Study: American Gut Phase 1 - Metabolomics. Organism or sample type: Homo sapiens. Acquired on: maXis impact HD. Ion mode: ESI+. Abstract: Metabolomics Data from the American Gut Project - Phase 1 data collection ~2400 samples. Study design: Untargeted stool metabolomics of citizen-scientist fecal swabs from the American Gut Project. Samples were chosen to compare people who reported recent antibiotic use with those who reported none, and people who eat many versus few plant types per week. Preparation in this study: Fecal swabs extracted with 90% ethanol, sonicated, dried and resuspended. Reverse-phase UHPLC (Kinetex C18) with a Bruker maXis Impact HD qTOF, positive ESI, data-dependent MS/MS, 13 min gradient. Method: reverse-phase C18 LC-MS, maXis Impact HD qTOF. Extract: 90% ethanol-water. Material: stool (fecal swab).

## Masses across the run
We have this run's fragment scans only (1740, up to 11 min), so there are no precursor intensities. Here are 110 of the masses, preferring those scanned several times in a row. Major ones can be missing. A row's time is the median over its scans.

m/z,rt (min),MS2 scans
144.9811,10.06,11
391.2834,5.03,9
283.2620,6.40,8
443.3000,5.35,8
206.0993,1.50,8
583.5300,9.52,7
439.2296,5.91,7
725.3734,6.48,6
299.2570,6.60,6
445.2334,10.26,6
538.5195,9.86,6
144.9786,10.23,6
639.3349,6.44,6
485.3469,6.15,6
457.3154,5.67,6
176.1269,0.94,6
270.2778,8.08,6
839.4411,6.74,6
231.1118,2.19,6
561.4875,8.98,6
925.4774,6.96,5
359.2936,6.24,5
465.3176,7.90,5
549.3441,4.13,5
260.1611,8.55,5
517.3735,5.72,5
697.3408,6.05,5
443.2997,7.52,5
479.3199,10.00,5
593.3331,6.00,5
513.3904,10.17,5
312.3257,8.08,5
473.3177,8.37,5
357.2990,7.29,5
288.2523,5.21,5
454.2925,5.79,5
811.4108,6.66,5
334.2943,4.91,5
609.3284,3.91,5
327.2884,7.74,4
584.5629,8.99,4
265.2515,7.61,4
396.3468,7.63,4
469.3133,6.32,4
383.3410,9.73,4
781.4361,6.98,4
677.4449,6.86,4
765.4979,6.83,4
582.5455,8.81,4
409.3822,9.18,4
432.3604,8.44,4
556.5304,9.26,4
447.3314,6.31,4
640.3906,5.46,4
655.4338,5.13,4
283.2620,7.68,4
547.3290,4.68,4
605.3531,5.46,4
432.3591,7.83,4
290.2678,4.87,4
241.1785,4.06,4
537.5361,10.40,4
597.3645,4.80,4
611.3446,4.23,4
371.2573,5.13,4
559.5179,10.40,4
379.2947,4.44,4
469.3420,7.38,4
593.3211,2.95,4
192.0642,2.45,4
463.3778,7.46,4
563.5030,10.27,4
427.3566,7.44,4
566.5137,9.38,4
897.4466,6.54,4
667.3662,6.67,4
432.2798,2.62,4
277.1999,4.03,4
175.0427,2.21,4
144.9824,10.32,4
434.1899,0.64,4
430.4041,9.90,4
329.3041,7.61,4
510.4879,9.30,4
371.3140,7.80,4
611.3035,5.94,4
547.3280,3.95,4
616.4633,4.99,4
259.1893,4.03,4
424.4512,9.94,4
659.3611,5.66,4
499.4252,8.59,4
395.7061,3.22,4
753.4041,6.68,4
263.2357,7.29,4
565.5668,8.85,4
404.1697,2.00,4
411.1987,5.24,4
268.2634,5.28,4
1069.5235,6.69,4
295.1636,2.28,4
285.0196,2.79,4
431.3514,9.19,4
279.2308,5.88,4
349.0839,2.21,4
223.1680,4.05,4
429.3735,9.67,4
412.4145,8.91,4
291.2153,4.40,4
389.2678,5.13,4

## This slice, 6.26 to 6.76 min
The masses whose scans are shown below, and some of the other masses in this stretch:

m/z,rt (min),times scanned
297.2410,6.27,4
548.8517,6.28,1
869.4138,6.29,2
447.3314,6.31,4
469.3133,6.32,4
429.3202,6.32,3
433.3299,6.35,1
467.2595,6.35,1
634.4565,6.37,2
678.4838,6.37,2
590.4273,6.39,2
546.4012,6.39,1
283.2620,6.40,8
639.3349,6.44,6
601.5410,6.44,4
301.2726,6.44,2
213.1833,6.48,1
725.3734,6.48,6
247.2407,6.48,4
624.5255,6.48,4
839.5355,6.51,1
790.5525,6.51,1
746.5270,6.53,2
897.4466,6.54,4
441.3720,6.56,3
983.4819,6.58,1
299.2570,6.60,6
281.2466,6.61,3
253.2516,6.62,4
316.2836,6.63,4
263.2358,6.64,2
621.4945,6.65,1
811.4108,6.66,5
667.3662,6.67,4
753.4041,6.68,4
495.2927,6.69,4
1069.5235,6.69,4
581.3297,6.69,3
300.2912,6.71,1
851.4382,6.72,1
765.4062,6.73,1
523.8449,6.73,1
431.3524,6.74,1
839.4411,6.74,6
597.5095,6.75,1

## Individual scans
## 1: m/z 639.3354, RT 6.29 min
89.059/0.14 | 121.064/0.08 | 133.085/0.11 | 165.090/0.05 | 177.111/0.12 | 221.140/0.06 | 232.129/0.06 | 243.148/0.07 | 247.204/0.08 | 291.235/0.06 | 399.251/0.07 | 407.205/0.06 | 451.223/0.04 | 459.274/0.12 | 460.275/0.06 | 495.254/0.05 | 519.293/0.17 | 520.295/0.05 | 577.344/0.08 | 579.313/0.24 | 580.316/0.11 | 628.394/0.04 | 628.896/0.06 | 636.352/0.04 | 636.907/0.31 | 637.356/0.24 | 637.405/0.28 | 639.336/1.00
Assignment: Best ion formula, uncertain: C31H52NaO12+. This scan alone may not settle the call.
Peak assignments:
639.336 = precursor
459.274 = C20H43O11+
451.223 = C22H36NaO8+
407.205 = C22H31O7+
399.251 = C23H36NaO4+
247.204 = C17H27O+
177.111 = C8H17O4+
165.090 = C10H13O2+
133.085 = C6H13O3+
121.064 = C8H9O+
89.059 = C4H9O2+

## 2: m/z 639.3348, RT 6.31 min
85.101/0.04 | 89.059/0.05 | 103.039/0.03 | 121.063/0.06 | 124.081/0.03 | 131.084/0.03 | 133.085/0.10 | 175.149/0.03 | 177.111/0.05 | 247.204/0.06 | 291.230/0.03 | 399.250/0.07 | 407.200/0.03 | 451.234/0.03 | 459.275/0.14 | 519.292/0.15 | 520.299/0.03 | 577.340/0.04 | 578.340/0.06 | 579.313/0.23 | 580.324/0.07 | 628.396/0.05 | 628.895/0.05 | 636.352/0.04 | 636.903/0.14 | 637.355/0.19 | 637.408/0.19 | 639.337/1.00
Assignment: Losses from the precursor: C2H4O2 to 579.313. Small ions: 89.059 C4H9O2+, 85.101 C6H13+. Possible markers: 89.059 (polyethylene glycol unit).

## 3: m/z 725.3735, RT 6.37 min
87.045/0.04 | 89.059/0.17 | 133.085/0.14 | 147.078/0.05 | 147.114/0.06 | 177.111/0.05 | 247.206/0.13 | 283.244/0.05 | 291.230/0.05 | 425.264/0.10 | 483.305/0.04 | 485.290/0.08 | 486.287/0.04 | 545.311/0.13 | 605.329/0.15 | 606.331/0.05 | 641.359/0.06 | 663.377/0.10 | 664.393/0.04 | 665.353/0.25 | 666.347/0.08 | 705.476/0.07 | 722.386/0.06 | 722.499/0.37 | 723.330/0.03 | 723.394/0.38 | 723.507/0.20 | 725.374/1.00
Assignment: Losses from the precursor: C2H4O2 to 665.353, C6H12O6 to 545.311. Small ions: 89.059 C4H9O2+. Possible markers: 89.059 (polyethylene glycol unit).

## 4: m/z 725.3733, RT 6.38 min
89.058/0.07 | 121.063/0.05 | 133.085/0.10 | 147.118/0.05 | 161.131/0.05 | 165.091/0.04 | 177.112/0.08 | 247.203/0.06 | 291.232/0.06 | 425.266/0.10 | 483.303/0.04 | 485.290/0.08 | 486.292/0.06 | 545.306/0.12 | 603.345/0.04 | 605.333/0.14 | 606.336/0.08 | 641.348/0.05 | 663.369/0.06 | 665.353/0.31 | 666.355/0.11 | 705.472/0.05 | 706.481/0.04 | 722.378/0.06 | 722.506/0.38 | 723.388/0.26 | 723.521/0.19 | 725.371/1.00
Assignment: Best ion formula, uncertain: C35H58NaO14+. This scan alone may not settle the call.
Peak assignments:
725.371 = precursor
665.353 = C35H53O12+
663.369 = C34H56NaO11+
545.306 = C29H46NaO8+
485.290 = C22H45O11+
483.303 = C28H44NaO5+
425.266 = C25H38NaO4+
291.232 = C19H31O2+
165.091 = C10H13O2+
161.131 = C12H17+
133.085 = C6H13O3+
121.063 = C8H9O+
89.058 = C4H9O2+

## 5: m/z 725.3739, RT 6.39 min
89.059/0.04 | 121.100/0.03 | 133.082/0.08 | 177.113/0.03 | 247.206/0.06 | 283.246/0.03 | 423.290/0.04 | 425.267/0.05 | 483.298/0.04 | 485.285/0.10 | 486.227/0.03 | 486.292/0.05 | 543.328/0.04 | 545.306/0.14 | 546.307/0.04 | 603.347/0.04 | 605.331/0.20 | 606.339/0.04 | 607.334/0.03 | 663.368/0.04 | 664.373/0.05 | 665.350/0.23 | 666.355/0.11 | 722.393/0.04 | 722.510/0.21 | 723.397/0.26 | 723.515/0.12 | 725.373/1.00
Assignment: Best ion formula, uncertain: C35H58NaO14+. This scan alone may not settle the call.
Peak assignments:
725.373 = precursor
663.368 = C34H56NaO11+
605.331 = C33H49O10+
545.306 = C29H46NaO8+
485.285 = C27H42NaO6+
423.290 = C21H43O8+
121.100 = C9H13+
89.059 = C4H9O2+

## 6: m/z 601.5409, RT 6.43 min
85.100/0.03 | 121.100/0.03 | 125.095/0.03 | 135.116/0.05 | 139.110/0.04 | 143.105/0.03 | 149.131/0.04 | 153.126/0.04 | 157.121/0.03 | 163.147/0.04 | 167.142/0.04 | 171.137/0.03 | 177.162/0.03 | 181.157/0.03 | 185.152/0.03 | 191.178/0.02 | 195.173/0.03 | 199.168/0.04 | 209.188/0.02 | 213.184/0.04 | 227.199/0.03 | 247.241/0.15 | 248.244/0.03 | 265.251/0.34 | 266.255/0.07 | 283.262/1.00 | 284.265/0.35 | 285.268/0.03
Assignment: Best ion formula, uncertain: C36H73O6+. This scan alone may not settle the call.
Peak assignments:
283.262 = C18H35O2+
265.251 = C18H33O+
247.241 = C18H31+
153.126 = C10H17O+
149.131 = C11H17+
139.110 = C9H15O+
135.116 = C10H15+

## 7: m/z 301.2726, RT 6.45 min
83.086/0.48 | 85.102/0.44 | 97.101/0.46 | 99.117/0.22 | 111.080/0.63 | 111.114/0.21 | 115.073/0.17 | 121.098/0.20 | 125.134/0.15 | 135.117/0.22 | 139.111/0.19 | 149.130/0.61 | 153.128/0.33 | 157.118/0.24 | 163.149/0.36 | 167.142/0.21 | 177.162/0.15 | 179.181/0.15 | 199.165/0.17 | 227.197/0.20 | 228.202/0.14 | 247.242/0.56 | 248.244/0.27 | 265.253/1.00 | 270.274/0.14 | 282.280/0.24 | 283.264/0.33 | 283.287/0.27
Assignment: The ion is C18H37O3+.

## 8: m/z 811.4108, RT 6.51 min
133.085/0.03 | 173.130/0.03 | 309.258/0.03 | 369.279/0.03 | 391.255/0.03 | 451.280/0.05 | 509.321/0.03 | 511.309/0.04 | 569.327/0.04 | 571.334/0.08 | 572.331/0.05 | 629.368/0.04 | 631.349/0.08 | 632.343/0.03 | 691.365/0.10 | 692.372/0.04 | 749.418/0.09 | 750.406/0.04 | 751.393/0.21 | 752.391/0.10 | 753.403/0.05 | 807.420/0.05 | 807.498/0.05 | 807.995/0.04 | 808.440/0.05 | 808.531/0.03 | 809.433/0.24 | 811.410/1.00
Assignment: Best ion formula, uncertain: C41H63O16+. This scan alone may not settle the call.

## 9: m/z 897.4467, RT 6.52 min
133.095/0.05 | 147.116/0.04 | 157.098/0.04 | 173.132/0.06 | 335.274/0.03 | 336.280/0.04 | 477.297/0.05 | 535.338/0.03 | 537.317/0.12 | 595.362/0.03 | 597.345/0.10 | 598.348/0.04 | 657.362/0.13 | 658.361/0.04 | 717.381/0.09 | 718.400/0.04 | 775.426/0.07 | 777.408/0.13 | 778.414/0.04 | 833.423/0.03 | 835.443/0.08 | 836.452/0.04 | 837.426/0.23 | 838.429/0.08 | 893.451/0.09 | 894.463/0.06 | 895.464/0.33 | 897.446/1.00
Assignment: Best ion formula, uncertain: C43H70NaO18+. This scan alone may not settle the call.
Peak assignments:
897.446 = precursor
837.426 = C43H65O16+
835.443 = C42H68NaO15+
833.423 = C42H66NaO15+
173.132 = C13H17+
147.116 = C11H15+

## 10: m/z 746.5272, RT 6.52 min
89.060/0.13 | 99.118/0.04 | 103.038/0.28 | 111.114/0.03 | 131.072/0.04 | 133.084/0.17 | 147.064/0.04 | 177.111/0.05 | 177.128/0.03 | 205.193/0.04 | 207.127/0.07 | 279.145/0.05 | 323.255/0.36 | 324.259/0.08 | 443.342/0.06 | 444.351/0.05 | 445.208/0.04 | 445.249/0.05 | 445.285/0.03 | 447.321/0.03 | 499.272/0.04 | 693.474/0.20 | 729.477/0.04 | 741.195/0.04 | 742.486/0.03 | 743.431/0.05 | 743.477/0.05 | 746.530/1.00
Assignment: Small ions: 103.038 C4H7O3+, 89.060 C4H9O2+. Possible markers: 89.060 (polyethylene glycol unit).

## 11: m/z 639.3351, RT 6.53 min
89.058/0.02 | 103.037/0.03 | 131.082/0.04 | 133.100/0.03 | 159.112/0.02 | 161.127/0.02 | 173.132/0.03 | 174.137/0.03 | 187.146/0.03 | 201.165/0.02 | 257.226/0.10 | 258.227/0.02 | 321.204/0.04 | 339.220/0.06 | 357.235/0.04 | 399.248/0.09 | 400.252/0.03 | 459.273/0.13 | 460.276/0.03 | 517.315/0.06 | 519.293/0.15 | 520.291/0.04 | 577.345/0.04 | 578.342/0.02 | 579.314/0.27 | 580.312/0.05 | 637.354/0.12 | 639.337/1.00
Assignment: Losses from the precursor: C2H4O2 to 579.314, C6H12O6 to 459.273. Small ions: 173.132 C13H17+, 133.100 C10H13+.

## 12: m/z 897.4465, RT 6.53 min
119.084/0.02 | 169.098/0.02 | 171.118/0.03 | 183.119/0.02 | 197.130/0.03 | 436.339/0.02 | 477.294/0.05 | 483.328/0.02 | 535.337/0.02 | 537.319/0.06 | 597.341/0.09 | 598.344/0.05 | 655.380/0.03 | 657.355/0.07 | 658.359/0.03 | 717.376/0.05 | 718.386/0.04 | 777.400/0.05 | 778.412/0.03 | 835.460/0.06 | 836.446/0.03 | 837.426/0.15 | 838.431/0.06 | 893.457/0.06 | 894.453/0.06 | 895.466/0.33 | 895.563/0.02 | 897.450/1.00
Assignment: Losses from the precursor: C2H4O2 to 837.426, C6H12O6 to 717.376. Small ions: 119.084 C9H11+.

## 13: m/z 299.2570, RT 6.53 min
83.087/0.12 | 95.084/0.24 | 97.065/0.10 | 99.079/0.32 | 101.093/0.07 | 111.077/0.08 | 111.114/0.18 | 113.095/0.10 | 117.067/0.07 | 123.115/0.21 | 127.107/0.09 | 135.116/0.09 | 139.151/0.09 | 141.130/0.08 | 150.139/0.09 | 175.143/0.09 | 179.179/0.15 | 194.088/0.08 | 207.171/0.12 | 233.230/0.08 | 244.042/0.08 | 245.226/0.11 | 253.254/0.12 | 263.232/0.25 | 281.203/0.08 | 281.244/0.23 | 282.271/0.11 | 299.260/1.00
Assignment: Losses from the precursor: H2O to 281.244, 3 H2O to 245.226. Small ions: 97.065 C6H9O+.

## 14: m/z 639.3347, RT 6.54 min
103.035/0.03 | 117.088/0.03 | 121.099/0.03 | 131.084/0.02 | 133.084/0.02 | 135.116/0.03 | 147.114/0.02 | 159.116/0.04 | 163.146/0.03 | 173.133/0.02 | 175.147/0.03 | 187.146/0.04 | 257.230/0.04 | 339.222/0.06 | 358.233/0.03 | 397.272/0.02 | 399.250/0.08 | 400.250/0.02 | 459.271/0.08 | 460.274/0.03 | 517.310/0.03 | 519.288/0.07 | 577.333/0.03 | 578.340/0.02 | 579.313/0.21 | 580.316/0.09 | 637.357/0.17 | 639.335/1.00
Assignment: Best ion formula, uncertain: C31H52NaO12+. This scan alone may not settle the call.
Peak assignments:
639.335 = precursor
577.333 = C30H50NaO9+
459.271 = C25H40NaO6+
399.250 = C23H36NaO4+
187.146 = C14H19+
175.147 = C13H19+
159.116 = C12H15+
135.116 = C10H15+
133.084 = C6H13O3+
131.084 = C10H11+

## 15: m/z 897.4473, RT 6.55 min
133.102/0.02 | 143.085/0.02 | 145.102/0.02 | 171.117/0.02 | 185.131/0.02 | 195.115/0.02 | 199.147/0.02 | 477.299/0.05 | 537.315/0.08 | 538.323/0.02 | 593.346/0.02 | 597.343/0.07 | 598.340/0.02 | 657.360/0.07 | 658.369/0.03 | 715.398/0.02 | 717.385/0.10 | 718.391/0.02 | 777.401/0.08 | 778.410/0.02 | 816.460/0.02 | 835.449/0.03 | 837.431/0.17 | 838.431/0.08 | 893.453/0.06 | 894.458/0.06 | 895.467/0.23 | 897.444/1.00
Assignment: Best ion formula, uncertain: C43H70NaO18+. This scan alone may not settle the call.

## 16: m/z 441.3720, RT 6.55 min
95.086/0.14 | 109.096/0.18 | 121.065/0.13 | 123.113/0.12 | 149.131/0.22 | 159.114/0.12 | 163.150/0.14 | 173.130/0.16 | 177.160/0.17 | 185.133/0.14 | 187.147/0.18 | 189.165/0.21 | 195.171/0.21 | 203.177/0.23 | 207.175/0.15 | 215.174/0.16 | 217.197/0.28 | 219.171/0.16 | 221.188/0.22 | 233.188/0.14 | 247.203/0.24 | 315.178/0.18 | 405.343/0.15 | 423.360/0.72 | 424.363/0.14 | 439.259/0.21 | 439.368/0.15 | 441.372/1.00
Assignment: The ion is C30H49O2+.

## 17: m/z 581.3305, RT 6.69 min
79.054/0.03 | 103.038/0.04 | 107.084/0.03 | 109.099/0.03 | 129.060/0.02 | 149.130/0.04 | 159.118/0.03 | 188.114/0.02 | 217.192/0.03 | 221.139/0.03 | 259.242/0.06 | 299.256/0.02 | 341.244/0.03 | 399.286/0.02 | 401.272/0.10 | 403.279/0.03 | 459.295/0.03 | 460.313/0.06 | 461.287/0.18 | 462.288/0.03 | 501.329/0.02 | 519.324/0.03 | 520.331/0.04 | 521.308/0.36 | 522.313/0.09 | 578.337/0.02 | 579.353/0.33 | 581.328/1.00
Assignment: Best ion formula, uncertain: C29H50NaO10+.
Peak assignments:
581.328 = precursor
519.324 = C28H48NaO7+
459.295 = C24H43O8+
341.244 = C21H34NaO2+
299.256 = C18H35O3+
259.242 = C19H31+
149.130 = C11H17+
107.084 = C8H11+
103.038 = C4H7O3+
79.054 = C6H7+

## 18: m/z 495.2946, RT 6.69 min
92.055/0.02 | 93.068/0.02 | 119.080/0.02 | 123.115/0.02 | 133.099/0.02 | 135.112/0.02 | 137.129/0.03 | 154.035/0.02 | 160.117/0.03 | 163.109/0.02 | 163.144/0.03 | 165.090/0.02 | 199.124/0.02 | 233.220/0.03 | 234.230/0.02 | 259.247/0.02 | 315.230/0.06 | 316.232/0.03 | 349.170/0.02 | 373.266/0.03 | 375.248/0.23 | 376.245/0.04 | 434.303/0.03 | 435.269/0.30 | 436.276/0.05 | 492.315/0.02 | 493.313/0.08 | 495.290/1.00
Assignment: Best ion formula, uncertain: C25H44NaO8+. This scan alone may not settle the call.
Peak assignments:
495.290 = precursor
435.269 = C23H40NaO6+
373.266 = C22H38NaO3+
165.090 = C10H13O2+
163.109 = C11H15O+
133.099 = C10H13+

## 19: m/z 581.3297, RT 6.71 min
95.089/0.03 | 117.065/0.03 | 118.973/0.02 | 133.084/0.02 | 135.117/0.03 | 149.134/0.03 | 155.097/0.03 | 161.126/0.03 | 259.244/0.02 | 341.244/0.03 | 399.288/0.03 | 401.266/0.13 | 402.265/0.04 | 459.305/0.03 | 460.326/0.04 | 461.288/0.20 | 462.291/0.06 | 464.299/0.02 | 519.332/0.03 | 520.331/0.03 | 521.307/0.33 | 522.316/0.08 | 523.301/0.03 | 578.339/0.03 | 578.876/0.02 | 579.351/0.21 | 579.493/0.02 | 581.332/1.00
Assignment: Losses from the precursor: C2H4O2 to 521.307, C6H12O6 to 401.266.

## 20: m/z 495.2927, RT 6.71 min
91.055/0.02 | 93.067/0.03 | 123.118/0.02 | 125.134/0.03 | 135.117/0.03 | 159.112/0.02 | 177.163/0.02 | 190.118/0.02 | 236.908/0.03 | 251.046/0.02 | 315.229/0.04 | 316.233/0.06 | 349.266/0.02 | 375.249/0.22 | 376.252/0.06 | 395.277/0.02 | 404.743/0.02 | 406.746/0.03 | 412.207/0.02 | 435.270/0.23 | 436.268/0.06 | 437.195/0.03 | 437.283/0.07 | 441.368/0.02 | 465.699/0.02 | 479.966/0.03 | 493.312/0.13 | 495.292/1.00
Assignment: Best ion formula, uncertain: C27H43O8+.
Peak assignments:
495.292 = precursor
437.283 = C25H41O6+
435.270 = C25H39O6+
395.277 = C23H39O5+
375.249 = C23H35O4+
315.229 = C21H31O2+
177.163 = C13H21+
135.117 = C10H15+
91.055 = C7H7+

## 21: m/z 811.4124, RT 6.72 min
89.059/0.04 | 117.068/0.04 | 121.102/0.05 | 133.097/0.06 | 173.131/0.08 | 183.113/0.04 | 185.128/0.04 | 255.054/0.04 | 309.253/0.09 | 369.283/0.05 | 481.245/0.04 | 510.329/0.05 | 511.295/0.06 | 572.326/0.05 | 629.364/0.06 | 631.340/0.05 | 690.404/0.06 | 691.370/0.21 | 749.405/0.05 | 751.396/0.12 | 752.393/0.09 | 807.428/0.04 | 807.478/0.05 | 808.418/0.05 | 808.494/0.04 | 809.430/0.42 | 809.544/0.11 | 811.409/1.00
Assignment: Best ion formula, uncertain: C41H63O16+. This scan alone may not settle the call.

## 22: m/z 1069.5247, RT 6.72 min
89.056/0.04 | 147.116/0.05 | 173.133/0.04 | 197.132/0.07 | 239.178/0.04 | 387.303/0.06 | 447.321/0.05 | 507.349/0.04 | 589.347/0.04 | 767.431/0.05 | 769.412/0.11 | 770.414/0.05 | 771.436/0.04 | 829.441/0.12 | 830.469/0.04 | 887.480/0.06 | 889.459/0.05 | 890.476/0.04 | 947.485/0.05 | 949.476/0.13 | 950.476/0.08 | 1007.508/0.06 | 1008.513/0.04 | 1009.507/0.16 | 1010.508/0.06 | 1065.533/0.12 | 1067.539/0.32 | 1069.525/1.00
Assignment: Losses from the precursor: C6H12O6 to 889.459. Small ions: 147.116 C11H15+.

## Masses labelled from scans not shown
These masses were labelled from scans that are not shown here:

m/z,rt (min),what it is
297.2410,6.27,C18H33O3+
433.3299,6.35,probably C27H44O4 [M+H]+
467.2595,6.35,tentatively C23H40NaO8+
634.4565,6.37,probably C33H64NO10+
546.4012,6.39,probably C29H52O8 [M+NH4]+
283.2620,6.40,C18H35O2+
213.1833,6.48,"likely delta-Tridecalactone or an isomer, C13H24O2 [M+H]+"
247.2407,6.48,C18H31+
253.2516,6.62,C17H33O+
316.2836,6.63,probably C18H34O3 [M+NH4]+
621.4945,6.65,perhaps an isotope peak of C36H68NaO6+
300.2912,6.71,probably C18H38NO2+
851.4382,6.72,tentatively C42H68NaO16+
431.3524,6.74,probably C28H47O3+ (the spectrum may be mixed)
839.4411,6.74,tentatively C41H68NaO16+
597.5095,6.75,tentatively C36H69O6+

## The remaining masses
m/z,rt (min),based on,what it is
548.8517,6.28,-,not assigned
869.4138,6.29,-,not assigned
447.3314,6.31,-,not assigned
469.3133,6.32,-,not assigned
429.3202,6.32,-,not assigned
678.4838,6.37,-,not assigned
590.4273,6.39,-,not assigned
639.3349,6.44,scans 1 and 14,tentatively C31H52NaO12+
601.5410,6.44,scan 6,tentatively C36H73O6+
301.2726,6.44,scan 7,probably C18H37O3+
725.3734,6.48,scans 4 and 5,tentatively C35H58NaO14+
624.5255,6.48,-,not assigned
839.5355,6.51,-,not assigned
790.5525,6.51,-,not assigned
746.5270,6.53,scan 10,not assigned
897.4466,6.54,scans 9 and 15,tentatively C43H70NaO18+
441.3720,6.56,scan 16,probably C30H49O2+
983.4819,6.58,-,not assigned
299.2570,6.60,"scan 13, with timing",probably [M+H]+ of the molecule that gives 316.2836 (C18H34O3)
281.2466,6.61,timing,probably [M+H-H2O]+ of the molecule that gives 316.2836 (C18H34O3)
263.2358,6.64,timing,probably [M+H-2H2O]+ of the molecule that gives 316.2836 (C18H34O3)
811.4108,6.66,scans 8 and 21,tentatively C41H63O16+
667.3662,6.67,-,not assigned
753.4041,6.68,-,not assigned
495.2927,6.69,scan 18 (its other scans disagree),tentatively C25H44NaO8+
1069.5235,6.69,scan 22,not assigned
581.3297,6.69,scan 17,tentatively C29H50NaO10+
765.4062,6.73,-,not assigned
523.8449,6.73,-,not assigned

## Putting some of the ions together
- At 6.63 min, 4 masses probably come from one molecule, C18H34O3: 316.2836 [M+NH4]+, 299.2570 [M+H]+, 281.2466 [M+H-H2O]+ and 263.2358 [M+H-2H2O]+.